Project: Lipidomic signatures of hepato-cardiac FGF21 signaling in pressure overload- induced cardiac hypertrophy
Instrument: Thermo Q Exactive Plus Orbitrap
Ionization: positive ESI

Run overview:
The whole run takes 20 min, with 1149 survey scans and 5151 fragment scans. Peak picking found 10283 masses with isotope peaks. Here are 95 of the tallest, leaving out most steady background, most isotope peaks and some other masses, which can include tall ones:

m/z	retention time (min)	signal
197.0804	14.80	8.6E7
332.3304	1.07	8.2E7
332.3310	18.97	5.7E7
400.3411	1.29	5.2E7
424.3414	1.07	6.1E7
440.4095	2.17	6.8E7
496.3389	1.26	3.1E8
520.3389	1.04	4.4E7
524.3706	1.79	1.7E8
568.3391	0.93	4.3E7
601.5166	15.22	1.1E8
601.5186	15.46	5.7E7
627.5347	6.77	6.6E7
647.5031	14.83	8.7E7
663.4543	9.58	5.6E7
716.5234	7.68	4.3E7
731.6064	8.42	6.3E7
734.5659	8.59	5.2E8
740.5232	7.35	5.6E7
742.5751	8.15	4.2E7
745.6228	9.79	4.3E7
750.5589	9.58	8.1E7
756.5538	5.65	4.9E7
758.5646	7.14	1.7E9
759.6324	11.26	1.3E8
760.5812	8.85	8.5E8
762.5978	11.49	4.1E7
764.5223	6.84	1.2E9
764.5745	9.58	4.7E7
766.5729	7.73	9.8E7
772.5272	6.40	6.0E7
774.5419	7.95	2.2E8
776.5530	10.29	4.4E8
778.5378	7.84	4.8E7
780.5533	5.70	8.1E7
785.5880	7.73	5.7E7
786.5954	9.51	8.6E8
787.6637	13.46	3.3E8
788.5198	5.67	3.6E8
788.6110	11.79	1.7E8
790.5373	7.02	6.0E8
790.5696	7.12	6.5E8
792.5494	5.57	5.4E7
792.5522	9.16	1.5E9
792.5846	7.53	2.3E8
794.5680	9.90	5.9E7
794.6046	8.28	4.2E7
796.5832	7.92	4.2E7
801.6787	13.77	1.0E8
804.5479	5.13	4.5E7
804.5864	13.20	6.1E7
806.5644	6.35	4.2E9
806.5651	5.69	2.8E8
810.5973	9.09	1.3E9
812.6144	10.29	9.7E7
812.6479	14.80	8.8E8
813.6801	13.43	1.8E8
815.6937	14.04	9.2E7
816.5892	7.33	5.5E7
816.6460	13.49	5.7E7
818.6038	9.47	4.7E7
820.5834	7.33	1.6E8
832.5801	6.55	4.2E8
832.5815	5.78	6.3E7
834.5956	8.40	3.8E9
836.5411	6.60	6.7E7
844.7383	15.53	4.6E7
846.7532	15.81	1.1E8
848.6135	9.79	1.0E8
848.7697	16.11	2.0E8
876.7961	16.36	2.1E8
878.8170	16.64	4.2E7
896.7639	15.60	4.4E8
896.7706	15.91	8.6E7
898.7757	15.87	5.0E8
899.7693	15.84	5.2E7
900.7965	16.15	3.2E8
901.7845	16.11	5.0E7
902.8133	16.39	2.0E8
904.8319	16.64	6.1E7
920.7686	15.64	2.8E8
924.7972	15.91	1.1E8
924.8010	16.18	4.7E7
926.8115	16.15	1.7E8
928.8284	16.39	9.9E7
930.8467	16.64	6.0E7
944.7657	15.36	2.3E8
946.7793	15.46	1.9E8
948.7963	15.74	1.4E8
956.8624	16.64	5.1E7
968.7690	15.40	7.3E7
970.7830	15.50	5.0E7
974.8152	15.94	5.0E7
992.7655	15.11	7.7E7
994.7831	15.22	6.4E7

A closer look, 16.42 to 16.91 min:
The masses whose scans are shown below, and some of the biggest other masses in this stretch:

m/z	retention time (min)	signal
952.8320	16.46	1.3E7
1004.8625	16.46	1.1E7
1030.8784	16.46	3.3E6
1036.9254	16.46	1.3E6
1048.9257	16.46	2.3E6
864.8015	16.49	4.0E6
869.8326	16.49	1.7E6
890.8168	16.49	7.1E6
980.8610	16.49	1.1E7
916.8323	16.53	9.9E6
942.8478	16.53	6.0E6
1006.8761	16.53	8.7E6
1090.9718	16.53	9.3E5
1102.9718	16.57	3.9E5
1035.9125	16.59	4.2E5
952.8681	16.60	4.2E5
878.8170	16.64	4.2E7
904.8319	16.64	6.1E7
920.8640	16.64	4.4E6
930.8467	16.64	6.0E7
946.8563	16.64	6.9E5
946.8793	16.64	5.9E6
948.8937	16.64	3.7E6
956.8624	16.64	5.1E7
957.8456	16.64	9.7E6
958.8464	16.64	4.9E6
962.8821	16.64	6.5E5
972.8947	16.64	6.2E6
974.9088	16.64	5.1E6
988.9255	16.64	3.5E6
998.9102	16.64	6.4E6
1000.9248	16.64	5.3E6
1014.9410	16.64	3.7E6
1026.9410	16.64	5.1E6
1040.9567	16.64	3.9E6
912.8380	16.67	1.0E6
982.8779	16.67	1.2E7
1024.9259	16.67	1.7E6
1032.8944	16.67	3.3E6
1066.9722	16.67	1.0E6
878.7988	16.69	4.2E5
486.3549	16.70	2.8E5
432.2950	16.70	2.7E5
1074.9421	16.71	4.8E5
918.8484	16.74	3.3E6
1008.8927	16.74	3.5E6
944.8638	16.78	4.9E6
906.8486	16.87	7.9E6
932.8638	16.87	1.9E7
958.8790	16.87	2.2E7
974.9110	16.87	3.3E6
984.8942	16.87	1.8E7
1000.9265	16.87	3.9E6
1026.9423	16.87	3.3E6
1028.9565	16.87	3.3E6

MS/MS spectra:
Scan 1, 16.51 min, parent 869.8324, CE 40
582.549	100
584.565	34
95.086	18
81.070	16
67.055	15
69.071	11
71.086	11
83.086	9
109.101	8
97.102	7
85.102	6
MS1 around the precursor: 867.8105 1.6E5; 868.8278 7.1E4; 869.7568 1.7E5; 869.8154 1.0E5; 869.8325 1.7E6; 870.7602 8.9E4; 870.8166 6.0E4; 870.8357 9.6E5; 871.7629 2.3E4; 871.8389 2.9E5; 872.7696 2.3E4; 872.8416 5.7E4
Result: Low-mass fragments fit 109.101 C8H13+, 97.102 C7H13+, 95.086 C7H11+, 85.102 C6H13+, 83.086 C6H11+, 81.070 C6H9+, 71.086 C5H11+, 69.071 C5H9+, 67.055 C5H7+.

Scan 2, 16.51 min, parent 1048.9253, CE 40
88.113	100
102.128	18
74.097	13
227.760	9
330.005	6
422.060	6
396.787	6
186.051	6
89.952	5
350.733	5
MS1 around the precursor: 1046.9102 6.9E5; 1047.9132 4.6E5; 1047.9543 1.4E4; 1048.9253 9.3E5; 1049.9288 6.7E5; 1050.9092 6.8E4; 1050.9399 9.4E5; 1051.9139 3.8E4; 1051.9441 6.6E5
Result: Low-mass fragments fit 102.128 C6H16N+, 88.113 C5H14N+, 74.097 C4H12N+.

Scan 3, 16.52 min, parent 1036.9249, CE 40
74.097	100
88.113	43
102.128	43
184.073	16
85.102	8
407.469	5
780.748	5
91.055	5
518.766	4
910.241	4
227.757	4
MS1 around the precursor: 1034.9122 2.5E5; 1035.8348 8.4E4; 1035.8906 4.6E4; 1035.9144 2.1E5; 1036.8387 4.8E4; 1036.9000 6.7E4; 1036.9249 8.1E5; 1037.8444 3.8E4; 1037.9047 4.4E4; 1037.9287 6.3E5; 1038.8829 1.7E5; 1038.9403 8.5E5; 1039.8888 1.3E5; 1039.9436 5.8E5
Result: Low-mass fragments fit 102.128 C6H16N+, 88.113 C5H14N+, 85.102 C6H13+, 74.097 C4H12N+.

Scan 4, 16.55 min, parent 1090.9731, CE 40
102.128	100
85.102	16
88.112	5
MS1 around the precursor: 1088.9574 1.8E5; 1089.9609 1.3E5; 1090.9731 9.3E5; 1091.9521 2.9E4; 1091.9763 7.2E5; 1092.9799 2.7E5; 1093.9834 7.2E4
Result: Low-mass fragments fit 102.128 C6H16N+, 85.102 C6H13+.

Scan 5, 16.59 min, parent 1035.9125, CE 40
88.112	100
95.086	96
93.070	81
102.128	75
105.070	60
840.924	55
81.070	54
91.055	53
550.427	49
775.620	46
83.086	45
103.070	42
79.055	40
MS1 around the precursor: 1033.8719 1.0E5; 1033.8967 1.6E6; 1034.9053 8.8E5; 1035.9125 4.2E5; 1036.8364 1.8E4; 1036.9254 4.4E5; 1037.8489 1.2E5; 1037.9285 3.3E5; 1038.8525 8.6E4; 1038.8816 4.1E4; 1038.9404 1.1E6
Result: Ion formula C67H120NO6+; adduct and structure open. Class: Glycerolipids. The selected precursor is its M+1 isotope peak.

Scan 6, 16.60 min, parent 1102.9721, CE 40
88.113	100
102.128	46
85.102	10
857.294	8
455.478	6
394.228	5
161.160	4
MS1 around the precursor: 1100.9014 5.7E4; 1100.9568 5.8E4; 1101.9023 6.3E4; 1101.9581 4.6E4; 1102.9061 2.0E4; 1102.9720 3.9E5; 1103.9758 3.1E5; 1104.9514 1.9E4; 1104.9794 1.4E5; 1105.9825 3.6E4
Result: Ion formula probably C72H128NO6+. A better scan would help confirm this.
Assigned peaks: 85.102 = C6H13+

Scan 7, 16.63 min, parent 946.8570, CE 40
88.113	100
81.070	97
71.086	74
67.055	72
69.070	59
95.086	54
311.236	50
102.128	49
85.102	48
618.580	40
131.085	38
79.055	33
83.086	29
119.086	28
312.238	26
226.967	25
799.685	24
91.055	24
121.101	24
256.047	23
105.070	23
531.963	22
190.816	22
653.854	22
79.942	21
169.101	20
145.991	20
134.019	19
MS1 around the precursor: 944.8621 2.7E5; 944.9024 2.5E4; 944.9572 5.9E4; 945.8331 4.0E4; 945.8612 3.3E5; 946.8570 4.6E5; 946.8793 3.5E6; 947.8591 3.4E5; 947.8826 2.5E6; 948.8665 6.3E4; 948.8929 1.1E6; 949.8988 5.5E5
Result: Ion formula probably C63H112NO4+. Another ion of the same compound would help confirm this. The spectrum may be mixed.
Assigned peaks: 618.580 = C40H76NO3+ | 311.236 = C22H31O+ | 169.101 = C13H13+ | 131.085 = C10H11+ | 121.101 = C9H13+ | 119.086 = C9H11+ | 105.070 = C8H9+ | 102.128 = C6H16N+ | 95.086 = C7H11+ | 91.055 = C7H7+ | 88.113 = C5H14N+ | 85.102 = C6H13+ | 83.086 = C6H11+ | 81.070 = C6H9+ | 79.055 = C6H7+ | 71.086 = C5H11+ | 69.070 = C5H9+ | 67.055 = C5H7+

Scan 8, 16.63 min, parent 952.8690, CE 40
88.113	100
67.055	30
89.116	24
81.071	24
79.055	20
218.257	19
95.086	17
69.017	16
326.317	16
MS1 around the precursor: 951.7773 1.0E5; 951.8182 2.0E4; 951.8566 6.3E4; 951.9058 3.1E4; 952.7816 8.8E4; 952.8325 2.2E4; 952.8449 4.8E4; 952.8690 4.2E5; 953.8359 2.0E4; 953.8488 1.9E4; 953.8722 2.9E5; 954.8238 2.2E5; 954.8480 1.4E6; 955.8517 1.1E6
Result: Ion formula probably C62H114NO5+.
Assigned peaks: 95.086 = C7H11+ | 81.071 = C6H9+ | 79.055 = C6H7+ | 67.055 = C5H7+

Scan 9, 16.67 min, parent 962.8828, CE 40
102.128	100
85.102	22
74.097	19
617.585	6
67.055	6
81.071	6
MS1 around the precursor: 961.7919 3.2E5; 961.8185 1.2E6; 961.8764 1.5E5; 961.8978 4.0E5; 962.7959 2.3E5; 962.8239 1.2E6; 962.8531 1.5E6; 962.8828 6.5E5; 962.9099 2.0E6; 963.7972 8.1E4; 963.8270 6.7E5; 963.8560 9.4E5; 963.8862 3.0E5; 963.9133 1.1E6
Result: Low-mass fragments fit 102.128 C6H16N+, 85.102 C6H13+, 81.071 C6H9+, 74.097 C4H12N+, 67.055 C5H7+. The spectrum may be mixed.

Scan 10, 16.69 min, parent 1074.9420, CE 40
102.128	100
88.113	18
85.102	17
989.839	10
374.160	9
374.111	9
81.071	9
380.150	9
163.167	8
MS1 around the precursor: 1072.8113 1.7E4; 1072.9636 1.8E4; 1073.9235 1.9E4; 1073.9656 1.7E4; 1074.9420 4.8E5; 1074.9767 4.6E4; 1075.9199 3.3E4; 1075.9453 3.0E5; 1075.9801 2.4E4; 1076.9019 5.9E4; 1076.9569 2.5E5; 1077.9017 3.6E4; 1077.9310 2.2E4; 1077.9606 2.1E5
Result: Ion formula probably C70H124NO6+.
Assigned peaks: 374.160 = C20H24NO6+ | 85.102 = C6H13+ | 81.071 = C6H9+

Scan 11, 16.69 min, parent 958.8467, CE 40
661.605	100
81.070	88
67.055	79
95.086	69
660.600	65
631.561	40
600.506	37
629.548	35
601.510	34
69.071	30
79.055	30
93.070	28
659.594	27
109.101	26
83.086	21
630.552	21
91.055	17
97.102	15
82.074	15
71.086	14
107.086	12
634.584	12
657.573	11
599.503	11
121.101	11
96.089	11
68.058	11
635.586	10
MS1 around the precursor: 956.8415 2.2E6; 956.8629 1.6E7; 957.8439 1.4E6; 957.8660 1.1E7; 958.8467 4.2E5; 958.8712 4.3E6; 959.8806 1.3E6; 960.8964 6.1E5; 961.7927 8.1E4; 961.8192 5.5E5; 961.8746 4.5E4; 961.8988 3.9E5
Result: Low-mass fragments fit 121.101 C9H13+, 109.101 C8H13+, 107.086 C8H11+, 97.102 C7H13+, 95.086 C7H11+, 93.070 C7H9+, 91.055 C7H7+, 83.086 C6H11+, 81.070 C6H9+, 79.055 C6H7+, 71.086 C5H11+, 69.071 C5H9+, 67.055 C5H7+. The spectrum may be mixed.

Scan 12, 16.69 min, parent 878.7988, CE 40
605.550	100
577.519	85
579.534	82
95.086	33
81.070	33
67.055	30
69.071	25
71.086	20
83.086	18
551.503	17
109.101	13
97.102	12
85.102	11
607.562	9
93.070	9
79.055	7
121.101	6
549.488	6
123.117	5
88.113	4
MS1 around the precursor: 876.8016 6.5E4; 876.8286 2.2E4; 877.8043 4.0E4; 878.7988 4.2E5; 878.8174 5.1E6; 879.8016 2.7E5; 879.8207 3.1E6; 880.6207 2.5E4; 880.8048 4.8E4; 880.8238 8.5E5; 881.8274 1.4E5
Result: Low-mass fragments fit 121.101 C9H13+, 109.101 C8H13+, 97.102 C7H13+, 95.086 C7H11+, 93.070 C7H9+, 85.102 C6H13+, 83.086 C6H11+, 81.070 C6H9+, 79.055 C6H7+, 71.086 C5H11+, 69.071 C5H9+, 67.055 C5H7+. The spectrum may be mixed.

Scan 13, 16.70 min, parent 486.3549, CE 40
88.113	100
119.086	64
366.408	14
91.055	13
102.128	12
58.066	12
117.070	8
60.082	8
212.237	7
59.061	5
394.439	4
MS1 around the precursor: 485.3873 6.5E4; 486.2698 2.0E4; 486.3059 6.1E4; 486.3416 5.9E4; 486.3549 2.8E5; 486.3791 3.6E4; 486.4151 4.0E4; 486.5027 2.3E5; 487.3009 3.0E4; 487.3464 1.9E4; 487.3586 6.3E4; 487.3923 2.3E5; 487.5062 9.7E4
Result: Ranked ion formulas (unconfirmed): C30H48NO4+, score 0.17; C28H49NNaO4+, score 0.14; C25H48N3O6+, score 0.08. Low-mass fragments fit 119.086 C9H11+, 117.070 C9H9+, 102.128 C6H16N+, 91.055 C7H7+, 88.113 C5H14N+, 60.082 C3H10N+, 58.066 C3H8N+. The spectrum may be mixed.

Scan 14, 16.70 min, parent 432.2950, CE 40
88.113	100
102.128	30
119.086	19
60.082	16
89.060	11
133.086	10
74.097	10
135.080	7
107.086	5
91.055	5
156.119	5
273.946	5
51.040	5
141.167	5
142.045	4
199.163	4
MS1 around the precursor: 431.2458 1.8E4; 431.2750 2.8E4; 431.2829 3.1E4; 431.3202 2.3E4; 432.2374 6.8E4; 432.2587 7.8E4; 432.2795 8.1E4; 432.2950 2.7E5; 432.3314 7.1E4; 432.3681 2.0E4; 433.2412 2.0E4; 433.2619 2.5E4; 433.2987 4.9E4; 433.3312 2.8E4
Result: Ranked ion formulas (unconfirmed): C22H42NO7+, score 0.76. Assuming C22H42NO7+: fragment formulas: 133.086 C6H13O3+, 119.086 C9H11+, 107.086 C8H11+, 102.128 C6H16N+, 91.055 C7H7+, 89.060 C4H9O2+, 88.113 C5H14N+, 74.097 C4H12N+, 60.082 C3H10N+. The spectrum may be mixed.

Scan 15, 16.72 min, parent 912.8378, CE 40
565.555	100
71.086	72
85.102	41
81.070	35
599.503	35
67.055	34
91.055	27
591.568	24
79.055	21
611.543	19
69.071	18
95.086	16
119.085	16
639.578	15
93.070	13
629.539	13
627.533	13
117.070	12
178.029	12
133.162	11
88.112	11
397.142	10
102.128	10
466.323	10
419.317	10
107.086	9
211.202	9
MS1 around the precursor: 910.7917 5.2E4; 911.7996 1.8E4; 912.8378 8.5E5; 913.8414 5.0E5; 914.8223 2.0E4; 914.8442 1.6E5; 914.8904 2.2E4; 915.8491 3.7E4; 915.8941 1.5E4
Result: Ion formula probably C59H110NO5+.
Assigned peaks: 629.539 = C40H71NO4+• | 611.543 = C41H71O3+ | 599.503 = C39H67O4+ | 565.555 = C37H73O3+ | 419.317 = C26H43O4+ | 119.085 = C9H11+ | 117.070 = C9H9+ | 107.086 = C8H11+ | 95.086 = C7H11+ | 93.070 = C7H9+ | 91.055 = C7H7+ | 85.102 = C6H13+ | 81.070 = C6H9+ | 79.055 = C6H7+ | 71.086 = C5H11+ | 69.071 = C5H9+ | 67.055 = C5H7+

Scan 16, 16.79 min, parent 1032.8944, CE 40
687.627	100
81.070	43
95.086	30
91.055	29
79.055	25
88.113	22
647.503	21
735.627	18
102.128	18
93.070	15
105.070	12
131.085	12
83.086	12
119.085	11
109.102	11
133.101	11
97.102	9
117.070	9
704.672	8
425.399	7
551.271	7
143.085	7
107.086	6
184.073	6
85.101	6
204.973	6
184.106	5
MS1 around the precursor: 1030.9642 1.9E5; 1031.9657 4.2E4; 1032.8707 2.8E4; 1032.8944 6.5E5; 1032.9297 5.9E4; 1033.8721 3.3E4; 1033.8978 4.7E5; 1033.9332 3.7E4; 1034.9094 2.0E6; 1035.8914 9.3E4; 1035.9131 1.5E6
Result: Ion formula C67H118NO6+; adduct and structure open.
Assigned peaks: 735.627 = C49H83O4+ | 704.672 = C49H86NO+ | 687.627 = C45H83O4+ | 647.503 = C43H67O4+ | 425.399 = C27H53O3+ | 143.085 = C11H11+ | 133.101 = C10H13+ | 131.085 = C10H11+ | 119.085 = C9H11+ | 117.070 = C9H9+ | 109.102 = C8H13+ | 107.086 = C8H11+ | 105.070 = C8H9+ | 97.102 = C7H13+ | 95.086 = C7H11+ | 93.070 = C7H9+ | 91.055 = C7H7+ | 85.101 = C6H13+ | 83.086 = C6H11+ | 81.070 = C6H9+ | 79.055 = C6H7+

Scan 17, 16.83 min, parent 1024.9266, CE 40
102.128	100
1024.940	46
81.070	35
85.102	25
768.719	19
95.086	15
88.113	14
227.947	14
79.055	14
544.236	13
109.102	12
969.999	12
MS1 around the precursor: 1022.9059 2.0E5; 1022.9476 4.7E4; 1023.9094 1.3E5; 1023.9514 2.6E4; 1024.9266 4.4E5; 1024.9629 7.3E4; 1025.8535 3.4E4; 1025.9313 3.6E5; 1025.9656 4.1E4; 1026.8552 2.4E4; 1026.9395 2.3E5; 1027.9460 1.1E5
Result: Ion formula probably C66H122NO6+.
Assigned peaks: 1024.940 = C66H122NO6+ (precursor) | 109.102 = C8H13+ | 95.086 = C7H11+ | 85.102 = C6H13+ | 81.070 = C6H9+ | 79.055 = C6H7+

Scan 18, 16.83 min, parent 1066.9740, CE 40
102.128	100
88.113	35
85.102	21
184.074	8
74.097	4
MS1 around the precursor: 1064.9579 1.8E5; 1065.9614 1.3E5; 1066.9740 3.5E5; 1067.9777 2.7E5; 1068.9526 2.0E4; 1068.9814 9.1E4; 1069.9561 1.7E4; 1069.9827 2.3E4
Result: Low-mass fragments fit 102.128 C6H16N+, 88.113 C5H14N+, 85.102 C6H13+.

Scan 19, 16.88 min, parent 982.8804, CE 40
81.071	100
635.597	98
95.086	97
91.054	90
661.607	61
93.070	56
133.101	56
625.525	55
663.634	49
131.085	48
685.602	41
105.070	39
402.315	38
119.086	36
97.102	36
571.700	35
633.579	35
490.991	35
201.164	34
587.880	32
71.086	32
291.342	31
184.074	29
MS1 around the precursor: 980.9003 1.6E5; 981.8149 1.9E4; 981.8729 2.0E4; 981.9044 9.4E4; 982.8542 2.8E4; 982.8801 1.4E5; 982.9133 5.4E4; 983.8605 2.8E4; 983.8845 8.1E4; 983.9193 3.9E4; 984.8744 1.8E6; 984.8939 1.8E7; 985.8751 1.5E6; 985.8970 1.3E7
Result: Ion formula probably C63H116NO6+.
Assigned peaks: 685.602 = C44H79NO4+• | 635.597 = C41H79O4+ | 402.315 = C29H40N+ | 201.164 = C15H21+ | 133.101 = C10H13+ | 131.085 = C10H11+ | 119.086 = C9H11+ | 105.070 = C8H9+ | 97.102 = C7H13+ | 95.086 = C7H11+ | 93.070 = C7H9+ | 91.054 = C7H7+ | 81.071 = C6H9+ | 71.086 = C5H11+

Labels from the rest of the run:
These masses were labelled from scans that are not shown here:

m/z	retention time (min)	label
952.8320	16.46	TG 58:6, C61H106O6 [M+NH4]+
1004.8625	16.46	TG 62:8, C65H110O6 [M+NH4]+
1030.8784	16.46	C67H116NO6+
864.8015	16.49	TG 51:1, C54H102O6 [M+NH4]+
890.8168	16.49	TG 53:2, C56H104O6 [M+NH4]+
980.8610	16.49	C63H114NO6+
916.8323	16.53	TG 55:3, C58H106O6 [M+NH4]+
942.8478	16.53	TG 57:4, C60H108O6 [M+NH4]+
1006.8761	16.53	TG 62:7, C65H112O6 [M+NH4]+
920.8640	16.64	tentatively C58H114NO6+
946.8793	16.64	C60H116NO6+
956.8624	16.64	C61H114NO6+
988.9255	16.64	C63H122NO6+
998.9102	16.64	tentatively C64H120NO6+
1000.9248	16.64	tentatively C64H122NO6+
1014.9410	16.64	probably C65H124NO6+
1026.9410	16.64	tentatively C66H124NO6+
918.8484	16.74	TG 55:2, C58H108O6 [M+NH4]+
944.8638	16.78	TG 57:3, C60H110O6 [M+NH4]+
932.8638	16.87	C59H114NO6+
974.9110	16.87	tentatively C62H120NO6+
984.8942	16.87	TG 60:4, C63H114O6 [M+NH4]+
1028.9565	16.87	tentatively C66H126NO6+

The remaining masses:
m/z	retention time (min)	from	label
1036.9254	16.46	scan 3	unlabelled
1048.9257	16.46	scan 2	unlabelled
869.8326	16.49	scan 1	unlabelled
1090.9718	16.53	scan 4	unlabelled
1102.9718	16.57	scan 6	tentatively C72H128NO6+
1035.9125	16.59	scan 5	perhaps an isotope peak of C67H120NO6+
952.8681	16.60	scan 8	tentatively C62H114NO5+
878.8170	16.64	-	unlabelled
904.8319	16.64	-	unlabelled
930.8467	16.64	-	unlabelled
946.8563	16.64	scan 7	tentatively C63H112NO4+ (the spectrum may be mixed)
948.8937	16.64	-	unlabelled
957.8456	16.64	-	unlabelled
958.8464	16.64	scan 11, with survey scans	probably an isotope peak of 957.8456
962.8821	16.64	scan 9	unlabelled
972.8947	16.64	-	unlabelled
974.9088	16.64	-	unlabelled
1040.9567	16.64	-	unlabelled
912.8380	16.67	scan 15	tentatively C59H110NO5+
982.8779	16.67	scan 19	tentatively C63H116NO6+
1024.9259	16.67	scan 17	tentatively C66H122NO6+
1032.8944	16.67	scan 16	C67H118NO6+
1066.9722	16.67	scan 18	unlabelled
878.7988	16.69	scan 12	unlabelled
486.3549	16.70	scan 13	unlabelled
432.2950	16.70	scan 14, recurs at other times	unlabelled (perhaps background, or a peak's tail)
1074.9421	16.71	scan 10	tentatively C70H124NO6+
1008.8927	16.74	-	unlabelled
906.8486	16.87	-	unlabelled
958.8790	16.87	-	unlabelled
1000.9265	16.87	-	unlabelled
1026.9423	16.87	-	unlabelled